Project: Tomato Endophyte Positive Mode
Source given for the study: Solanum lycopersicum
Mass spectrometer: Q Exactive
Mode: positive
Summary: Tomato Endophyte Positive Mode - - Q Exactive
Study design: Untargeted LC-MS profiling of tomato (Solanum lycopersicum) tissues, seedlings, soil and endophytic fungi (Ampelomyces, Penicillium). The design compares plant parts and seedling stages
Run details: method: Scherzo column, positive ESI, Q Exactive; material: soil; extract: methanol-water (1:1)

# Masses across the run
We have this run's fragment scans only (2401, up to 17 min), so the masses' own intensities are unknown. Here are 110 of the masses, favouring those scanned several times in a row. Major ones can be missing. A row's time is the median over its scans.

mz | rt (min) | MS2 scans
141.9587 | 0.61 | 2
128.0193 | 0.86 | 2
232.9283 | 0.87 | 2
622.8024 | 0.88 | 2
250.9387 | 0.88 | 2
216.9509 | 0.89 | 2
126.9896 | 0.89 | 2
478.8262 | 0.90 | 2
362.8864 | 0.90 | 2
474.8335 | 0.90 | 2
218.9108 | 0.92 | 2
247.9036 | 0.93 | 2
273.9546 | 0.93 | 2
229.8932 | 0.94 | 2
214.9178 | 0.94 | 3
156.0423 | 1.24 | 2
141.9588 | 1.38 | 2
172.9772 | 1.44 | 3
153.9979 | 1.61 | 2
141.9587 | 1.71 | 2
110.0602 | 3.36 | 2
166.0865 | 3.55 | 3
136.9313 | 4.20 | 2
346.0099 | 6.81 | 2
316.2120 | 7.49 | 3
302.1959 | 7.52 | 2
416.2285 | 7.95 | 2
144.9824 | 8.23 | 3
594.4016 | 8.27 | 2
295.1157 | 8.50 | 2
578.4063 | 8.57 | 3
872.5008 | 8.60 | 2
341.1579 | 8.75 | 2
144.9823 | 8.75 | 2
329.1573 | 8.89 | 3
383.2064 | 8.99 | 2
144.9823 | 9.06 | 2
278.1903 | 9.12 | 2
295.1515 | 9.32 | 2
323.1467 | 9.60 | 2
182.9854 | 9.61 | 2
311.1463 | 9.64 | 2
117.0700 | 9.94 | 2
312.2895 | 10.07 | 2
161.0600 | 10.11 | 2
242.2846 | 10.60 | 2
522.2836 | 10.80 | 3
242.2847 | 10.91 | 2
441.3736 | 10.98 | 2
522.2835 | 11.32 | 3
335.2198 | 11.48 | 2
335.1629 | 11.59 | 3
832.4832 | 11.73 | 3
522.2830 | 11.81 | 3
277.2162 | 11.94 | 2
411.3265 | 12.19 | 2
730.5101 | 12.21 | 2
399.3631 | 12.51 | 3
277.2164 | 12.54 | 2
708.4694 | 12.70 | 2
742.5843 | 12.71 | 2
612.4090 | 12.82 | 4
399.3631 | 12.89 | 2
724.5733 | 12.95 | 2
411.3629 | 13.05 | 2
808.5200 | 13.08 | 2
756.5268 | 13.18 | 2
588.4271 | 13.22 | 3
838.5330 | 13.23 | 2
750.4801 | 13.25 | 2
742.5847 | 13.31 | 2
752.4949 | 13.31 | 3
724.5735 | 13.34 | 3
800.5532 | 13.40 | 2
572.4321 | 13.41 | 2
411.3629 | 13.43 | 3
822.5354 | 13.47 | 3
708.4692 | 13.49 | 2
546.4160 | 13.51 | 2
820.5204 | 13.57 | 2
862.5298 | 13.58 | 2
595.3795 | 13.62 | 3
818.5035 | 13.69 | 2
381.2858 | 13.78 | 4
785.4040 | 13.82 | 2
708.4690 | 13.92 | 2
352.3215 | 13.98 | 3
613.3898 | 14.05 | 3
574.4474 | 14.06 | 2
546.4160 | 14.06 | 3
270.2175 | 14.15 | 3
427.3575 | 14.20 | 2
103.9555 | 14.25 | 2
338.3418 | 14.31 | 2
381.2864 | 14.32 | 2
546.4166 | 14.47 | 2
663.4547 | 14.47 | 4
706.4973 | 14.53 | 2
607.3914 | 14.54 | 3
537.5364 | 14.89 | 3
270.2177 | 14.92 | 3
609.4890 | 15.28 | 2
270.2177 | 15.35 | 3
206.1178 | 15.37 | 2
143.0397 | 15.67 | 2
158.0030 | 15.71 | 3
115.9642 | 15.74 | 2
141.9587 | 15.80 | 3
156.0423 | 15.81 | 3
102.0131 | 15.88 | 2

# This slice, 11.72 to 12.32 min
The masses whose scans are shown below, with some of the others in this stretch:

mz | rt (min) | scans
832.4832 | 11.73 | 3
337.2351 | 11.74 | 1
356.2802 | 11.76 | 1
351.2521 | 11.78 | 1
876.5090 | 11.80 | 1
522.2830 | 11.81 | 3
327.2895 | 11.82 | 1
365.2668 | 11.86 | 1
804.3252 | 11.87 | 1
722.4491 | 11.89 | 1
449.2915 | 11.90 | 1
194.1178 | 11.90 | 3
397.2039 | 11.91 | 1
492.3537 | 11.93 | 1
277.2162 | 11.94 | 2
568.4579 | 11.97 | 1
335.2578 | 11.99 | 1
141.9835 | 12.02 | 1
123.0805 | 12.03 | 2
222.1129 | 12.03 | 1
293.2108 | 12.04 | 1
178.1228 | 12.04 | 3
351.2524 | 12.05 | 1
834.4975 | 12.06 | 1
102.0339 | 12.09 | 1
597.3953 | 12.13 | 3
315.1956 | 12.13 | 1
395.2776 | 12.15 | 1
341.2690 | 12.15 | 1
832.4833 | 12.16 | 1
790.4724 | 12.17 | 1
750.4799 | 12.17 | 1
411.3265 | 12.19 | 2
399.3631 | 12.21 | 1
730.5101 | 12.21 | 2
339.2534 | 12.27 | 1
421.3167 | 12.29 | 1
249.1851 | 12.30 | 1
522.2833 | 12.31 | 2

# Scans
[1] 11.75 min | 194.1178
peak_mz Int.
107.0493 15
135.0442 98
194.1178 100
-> Fragments: 135.0442 C8H7O2+, 107.0493 C7H7O+. Ion formula C11H16NO2+; adduct and structure open. Confidence 0.99.

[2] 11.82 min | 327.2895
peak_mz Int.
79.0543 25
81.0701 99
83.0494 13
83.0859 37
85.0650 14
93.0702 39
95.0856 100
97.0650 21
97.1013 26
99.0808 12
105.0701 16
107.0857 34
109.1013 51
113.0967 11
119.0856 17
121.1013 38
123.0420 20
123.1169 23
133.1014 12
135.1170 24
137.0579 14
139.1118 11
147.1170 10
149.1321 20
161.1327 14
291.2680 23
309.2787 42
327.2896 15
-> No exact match. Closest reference: FA 20:2 ([M+H]+ 309.2788), shifted by +18.0106 (+H2O). (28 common, 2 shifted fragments) That gives C20H39O3+. Reads as water added: a hydrated form, or a less dehydrated ion of the same compound. The scaffold is a hypothesis.

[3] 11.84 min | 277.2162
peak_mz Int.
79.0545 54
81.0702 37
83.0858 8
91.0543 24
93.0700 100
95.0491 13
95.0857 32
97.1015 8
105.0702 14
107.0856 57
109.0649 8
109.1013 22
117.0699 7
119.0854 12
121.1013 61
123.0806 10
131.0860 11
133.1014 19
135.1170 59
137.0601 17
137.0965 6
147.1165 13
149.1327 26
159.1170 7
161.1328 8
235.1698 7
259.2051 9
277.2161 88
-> Assigned product ions: 135.1170 C10H15+, 121.1013 C9H13+, 107.0856 C8H11+, 93.0700 C7H9+, 81.0702 C6H9+, 79.0545 C6H7+. Ion formula C18H29O2+; adduct and structure open. Confidence 1.00.

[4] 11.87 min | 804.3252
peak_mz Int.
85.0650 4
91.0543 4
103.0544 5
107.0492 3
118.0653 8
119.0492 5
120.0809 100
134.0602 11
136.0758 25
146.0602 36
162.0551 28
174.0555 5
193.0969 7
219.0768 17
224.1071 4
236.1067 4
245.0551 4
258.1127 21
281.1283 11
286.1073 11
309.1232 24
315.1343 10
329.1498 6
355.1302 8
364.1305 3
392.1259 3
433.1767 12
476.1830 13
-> Small ions: 120.0809 C8H10N+, 118.0653 C8H8N+, 103.0544 C8H7+. Commonly read as 120.0809 (phenylalanine immonium), though other structures fit.

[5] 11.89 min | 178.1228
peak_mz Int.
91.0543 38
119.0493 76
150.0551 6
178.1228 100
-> Peaks explained: 119.0493 C8H7O+, 91.0543 C7H7+. Ion formula C11H16NO+; adduct and structure open. Confidence 1.00.
Ranked candidates for C11H16NO [M]+:
  [(E)-2-(4-hydroxyphenyl)ethenyl]-trimethylazanium, C[N+](C)(C)C=Cc1ccc(O)cc1, p=0.12
  trimethyl(phenacyl)azanium, C[N+](C)(C)CC(=O)c1ccccc1, p=0.10
  trimethyl-(4-methylbenzoyl)azanium, Cc1ccc(C(=O)[N+](C)(C)C)cc1, p=0.06
  (2-formylphenyl)methyl-trimethylazanium, C[N+](C)(C)Cc1ccccc1C=O, p=0.05
  none of these, p=0.67

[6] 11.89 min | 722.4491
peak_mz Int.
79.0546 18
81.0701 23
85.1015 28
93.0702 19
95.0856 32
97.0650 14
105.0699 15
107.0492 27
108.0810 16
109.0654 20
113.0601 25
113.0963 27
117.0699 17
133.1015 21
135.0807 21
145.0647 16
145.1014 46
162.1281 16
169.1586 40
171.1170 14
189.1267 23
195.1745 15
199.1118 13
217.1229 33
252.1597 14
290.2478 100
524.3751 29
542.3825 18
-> Ion formula probably C39H64NO11+. Confidence 0.53.

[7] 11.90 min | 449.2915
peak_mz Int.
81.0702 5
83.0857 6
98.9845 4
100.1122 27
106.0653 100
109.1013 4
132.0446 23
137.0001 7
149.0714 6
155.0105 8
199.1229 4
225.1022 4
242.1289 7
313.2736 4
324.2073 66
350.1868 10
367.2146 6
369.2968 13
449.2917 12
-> [M+H]+ of C27H36N4O2, probably O=C(Nc1ccc(Cc2ccc(NC(=O)NC3CCCCC3)cc2)cc1)NC1CCCCC1. Confidence 0.72. Class: Benzene and substituted derivatives.
Ranked candidates for C27H36N4O2 [M+H]+:
  O=C(Nc1ccc(Cc2ccc(NC(=O)NC3CCCCC3)cc2)cc1)NC1CCCCC1, p=0.72
  none of these, p=0.28

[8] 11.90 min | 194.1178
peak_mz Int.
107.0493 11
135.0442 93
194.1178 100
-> Fragment formulas: 135.0442 C8H7O2+, 107.0493 C7H7O+. Ion formula C11H16NO2+; adduct and structure open. Confidence 0.99.

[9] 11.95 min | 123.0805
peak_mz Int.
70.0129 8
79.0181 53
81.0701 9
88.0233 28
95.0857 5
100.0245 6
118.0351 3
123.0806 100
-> C8H11O+; most likely C8H10O as [M+H]+. No structure assigned. Confidence 0.99.
Ranked candidates for C8H10O [M+H]+:
  4-Ethylphenol, CCc1ccc(O)cc1, p=0.13
  1-Phenylethanol, CC(O)c1ccccc1, p=0.05
  2-Methylbenzyl alcohol, Cc1ccccc1CO, p=0.04
  2,6-Xylenol, Cc1cccc(C)c1O, p=0.03
  none of these, p=0.75

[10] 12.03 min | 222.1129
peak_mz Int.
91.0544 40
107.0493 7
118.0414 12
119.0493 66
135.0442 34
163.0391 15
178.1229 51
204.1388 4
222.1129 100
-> Fragment formulas: 178.1229 C11H16NO+, 163.0391 C9H7O3+, 135.0442 C8H7O2+, 119.0493 C8H7O+, 107.0493 C7H7O+, 91.0544 C7H7+. Ion formula C12H16NO3+; adduct and structure open. Confidence 1.00.

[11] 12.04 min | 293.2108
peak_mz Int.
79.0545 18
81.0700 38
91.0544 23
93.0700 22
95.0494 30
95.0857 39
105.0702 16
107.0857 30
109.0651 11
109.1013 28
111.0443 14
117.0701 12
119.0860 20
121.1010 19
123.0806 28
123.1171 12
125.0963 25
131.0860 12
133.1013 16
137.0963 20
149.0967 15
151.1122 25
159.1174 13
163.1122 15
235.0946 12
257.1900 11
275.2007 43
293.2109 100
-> Ion formula C18H29O3+; adduct and structure open. Confidence 1.00. Class: Fatty Acyls.

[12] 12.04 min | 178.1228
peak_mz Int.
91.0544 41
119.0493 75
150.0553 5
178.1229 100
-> Ion formula C11H16NO+; adduct and structure open. Confidence 1.00.
Ranked candidates for C11H16NO [M]+:
  [(E)-2-(4-hydroxyphenyl)ethenyl]-trimethylazanium, C[N+](C)(C)C=Cc1ccc(O)cc1, p=0.12
  trimethyl(phenacyl)azanium, C[N+](C)(C)CC(=O)c1ccccc1, p=0.10
  trimethyl-(4-methylbenzoyl)azanium, Cc1ccc(C(=O)[N+](C)(C)C)cc1, p=0.06
  (2-formylphenyl)methyl-trimethylazanium, C[N+](C)(C)Cc1ccccc1C=O, p=0.05
  none of these, p=0.67

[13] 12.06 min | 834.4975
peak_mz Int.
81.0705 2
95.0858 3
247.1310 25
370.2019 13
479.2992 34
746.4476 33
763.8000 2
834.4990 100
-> Small ions: 95.0858 C7H11+, 81.0705 C6H9+.

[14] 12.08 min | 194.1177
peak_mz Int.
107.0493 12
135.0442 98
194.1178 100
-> Ion formula C11H16NO2+; adduct and structure open. Confidence 0.98.

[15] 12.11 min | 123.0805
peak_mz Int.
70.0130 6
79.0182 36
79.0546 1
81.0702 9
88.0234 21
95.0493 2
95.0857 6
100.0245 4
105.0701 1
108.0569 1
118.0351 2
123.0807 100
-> C8H11O+; most likely C8H10O as [M+H]+. No structure assigned. Confidence 1.00.
Ranked candidates for C8H10O [M+H]+:
  4-Ethylphenol, CCc1ccc(O)cc1, p=0.13
  1-Phenylethanol, CC(O)c1ccccc1, p=0.05
  2-Methylbenzyl alcohol, Cc1ccccc1CO, p=0.04
  2,6-Xylenol, Cc1cccc(C)c1O, p=0.03
  none of these, p=0.75

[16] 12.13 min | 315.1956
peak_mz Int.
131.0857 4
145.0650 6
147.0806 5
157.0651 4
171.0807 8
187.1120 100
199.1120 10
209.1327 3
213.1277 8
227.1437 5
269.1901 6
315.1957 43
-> Fragments: 213.1277 C15H17O+, 199.1120 C14H15O+, 187.1120 C13H15O+, 171.0807 C12H11O+. 1,4a-dimethyl-9-oxo-7-propan-2-yl-3,4,10,10a-tetrahydro-2H-phenanthrene-1-carboxylic acid, C20H26O3, [M+H]+, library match (level 2). SMILES CC(C)c1ccc2c(c1)C(=O)CC1C(C)(C(=O)O)CCCC21C. Compound class: Prenol lipids.

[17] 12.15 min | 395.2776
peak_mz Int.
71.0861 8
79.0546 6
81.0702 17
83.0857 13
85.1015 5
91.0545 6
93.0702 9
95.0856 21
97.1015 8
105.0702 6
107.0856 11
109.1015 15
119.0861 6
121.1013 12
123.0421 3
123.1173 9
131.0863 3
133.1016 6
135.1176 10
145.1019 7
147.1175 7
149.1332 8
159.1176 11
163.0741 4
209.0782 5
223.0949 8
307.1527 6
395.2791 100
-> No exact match. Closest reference: FA 20:3;O2 ([M+H]+ 339.2530), shifted by +56.0262 (+C3H4O). (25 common, 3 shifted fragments) Formula C23H38O5, [M+H]+. The formula is firmer than the structure.

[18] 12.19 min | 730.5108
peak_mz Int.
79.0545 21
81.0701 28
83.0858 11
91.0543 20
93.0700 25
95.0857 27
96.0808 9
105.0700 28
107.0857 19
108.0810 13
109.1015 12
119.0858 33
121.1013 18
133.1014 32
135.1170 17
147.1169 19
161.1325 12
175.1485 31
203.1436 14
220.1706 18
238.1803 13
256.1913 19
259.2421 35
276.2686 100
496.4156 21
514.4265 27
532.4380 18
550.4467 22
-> Neutral losses: C6H12O6 to 550.4467. Tentatively the lipid HexCer 33:3;O5 (C39H71NO11, [M+H]+). Confidence 0.51.

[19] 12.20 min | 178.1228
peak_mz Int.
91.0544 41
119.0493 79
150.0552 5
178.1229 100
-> Fragments: 119.0493 C8H7O+, 91.0544 C7H7+. Ion formula C11H16NO+; adduct and structure open. Confidence 1.00.
Ranked candidates for C11H16NO [M]+:
  [(E)-2-(4-hydroxyphenyl)ethenyl]-trimethylazanium, C[N+](C)(C)C=Cc1ccc(O)cc1, p=0.12
  trimethyl(phenacyl)azanium, C[N+](C)(C)CC(=O)c1ccccc1, p=0.10
  trimethyl-(4-methylbenzoyl)azanium, Cc1ccc(C(=O)[N+](C)(C)C)cc1, p=0.06
  (2-formylphenyl)methyl-trimethylazanium, C[N+](C)(C)Cc1ccccc1C=O, p=0.05
  none of these, p=0.67

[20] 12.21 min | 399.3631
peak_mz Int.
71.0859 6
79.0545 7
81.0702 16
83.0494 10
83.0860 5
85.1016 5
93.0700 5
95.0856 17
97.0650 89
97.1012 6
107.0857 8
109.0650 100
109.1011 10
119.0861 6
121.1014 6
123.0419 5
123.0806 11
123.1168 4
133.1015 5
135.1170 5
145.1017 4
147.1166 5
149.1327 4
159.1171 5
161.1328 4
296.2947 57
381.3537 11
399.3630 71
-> Neutral losses: H2O to 381.3537. Assigned product ions: 381.3537 C28H45+, 123.0806 C8H11O+, 109.0650 C7H9O+, 97.0650 C6H9O+, 95.0856 C7H11+, 81.0702 C6H9+. Tentatively campest-4-en-3-one, CC(C)C(C)CCC(C)C1CCC2C3CCC4=CC(=O)CCC4(C)C3CCC12C (C28H46O, [M+H]+). Confidence 0.69.
Ranked candidates for C28H46O [M+H]+:
  campest-4-en-3-one, CC(C)C(C)CCC(C)C1CCC2C3CCC4=CC(=O)CCC4(C)C3CCC12C, p=0.69
  CCC(C)CCCC(C)C1CCC2C3CCC4=CC(=O)CCC4(C)C3CCC12C, p=0.03
  none of these, p=0.28

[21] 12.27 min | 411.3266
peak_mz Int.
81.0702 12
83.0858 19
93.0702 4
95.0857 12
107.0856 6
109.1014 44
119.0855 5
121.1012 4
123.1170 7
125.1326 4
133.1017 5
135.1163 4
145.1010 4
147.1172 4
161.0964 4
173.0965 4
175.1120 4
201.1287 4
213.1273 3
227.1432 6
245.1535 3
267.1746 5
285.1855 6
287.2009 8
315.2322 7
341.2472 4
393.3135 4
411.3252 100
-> C28H43O2+; most likely C28H42O2 as [M+H]+. No structure assigned. Confidence 0.80. Class: Steroids and steroid derivatives.
Ranked candidates for C28H42O2 [M+H]+:
  C=C(C=CC(C)C1CCC2C3C(=O)C=C4CC(O)CCC4(C)C3CCC12C)C(C)C (in silico), p=0.12
  cyathisterone, CC(C)C(C)C=CC(C)C1CCC2C3=CC(=O)C4CC(=O)CCC4(C)C3CCC21C, p=0.07
  none of these, p=0.81

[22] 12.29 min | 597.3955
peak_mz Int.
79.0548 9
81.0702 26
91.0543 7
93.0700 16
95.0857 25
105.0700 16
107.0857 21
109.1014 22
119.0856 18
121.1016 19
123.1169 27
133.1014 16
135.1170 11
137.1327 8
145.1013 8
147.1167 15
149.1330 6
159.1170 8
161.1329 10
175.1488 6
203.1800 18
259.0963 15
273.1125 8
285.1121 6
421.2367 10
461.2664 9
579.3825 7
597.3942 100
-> Ion formula C40H53O4+; adduct and structure open. Confidence 0.92. Class: Prenol lipids.

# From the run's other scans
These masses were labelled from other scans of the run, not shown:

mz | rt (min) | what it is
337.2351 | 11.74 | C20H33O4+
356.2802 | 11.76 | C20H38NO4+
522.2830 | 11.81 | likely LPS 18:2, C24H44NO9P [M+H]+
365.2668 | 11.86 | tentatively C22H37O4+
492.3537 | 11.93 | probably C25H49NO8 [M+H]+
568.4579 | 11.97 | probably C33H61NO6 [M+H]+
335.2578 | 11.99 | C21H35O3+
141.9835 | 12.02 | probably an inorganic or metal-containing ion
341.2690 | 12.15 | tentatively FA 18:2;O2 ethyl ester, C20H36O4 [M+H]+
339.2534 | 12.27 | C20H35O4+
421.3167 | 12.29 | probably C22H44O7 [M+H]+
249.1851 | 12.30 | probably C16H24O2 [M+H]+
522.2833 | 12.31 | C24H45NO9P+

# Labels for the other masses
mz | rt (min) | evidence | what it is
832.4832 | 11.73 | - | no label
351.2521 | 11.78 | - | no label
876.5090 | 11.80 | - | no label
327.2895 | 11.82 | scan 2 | C20H39O3+
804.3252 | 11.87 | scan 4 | no label
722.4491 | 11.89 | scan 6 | tentatively C39H64NO11+
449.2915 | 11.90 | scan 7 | likely O=C(Nc1ccc(Cc2ccc(NC(=O)NC3CCCCC3)cc2)cc1)NC1CCCCC1, C27H36N4O2 [M+H]+, usually a lab contaminant
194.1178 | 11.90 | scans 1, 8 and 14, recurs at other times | C11H16NO2+ (perhaps background, or a peak's tail)
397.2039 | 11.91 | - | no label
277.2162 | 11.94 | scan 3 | C18H29O2+
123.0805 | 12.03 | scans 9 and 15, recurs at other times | probably C8H10O [M+H]+ (perhaps background, or a peak's tail)
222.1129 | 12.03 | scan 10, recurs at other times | C12H16NO3+ (perhaps background, or a peak's tail)
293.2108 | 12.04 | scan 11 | C18H29O3+
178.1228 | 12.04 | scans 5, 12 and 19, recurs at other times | C11H16NO+ (perhaps background, or a peak's tail)
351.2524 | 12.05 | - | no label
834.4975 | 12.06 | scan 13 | no label
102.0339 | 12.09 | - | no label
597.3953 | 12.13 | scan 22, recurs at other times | C40H53O4+ (perhaps background, or a peak's tail)
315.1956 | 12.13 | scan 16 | putatively 1,4a-dimethyl-9-oxo-7-propan-2-yl-3,4,10,10a-tetrahydro-2H-phenanthrene-1-carboxylic acid, C20H26O3 [M+H]+
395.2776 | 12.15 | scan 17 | probably C23H38O5 [M+H]+
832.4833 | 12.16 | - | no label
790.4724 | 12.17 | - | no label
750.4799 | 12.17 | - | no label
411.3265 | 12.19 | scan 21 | probably C28H42O2 [M+H]+
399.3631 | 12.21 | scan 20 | tentatively campest-4-en-3-one, C28H46O [M+H]+
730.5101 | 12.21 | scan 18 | tentatively HexCer 33:3;O5, C39H71NO11 [M+H]+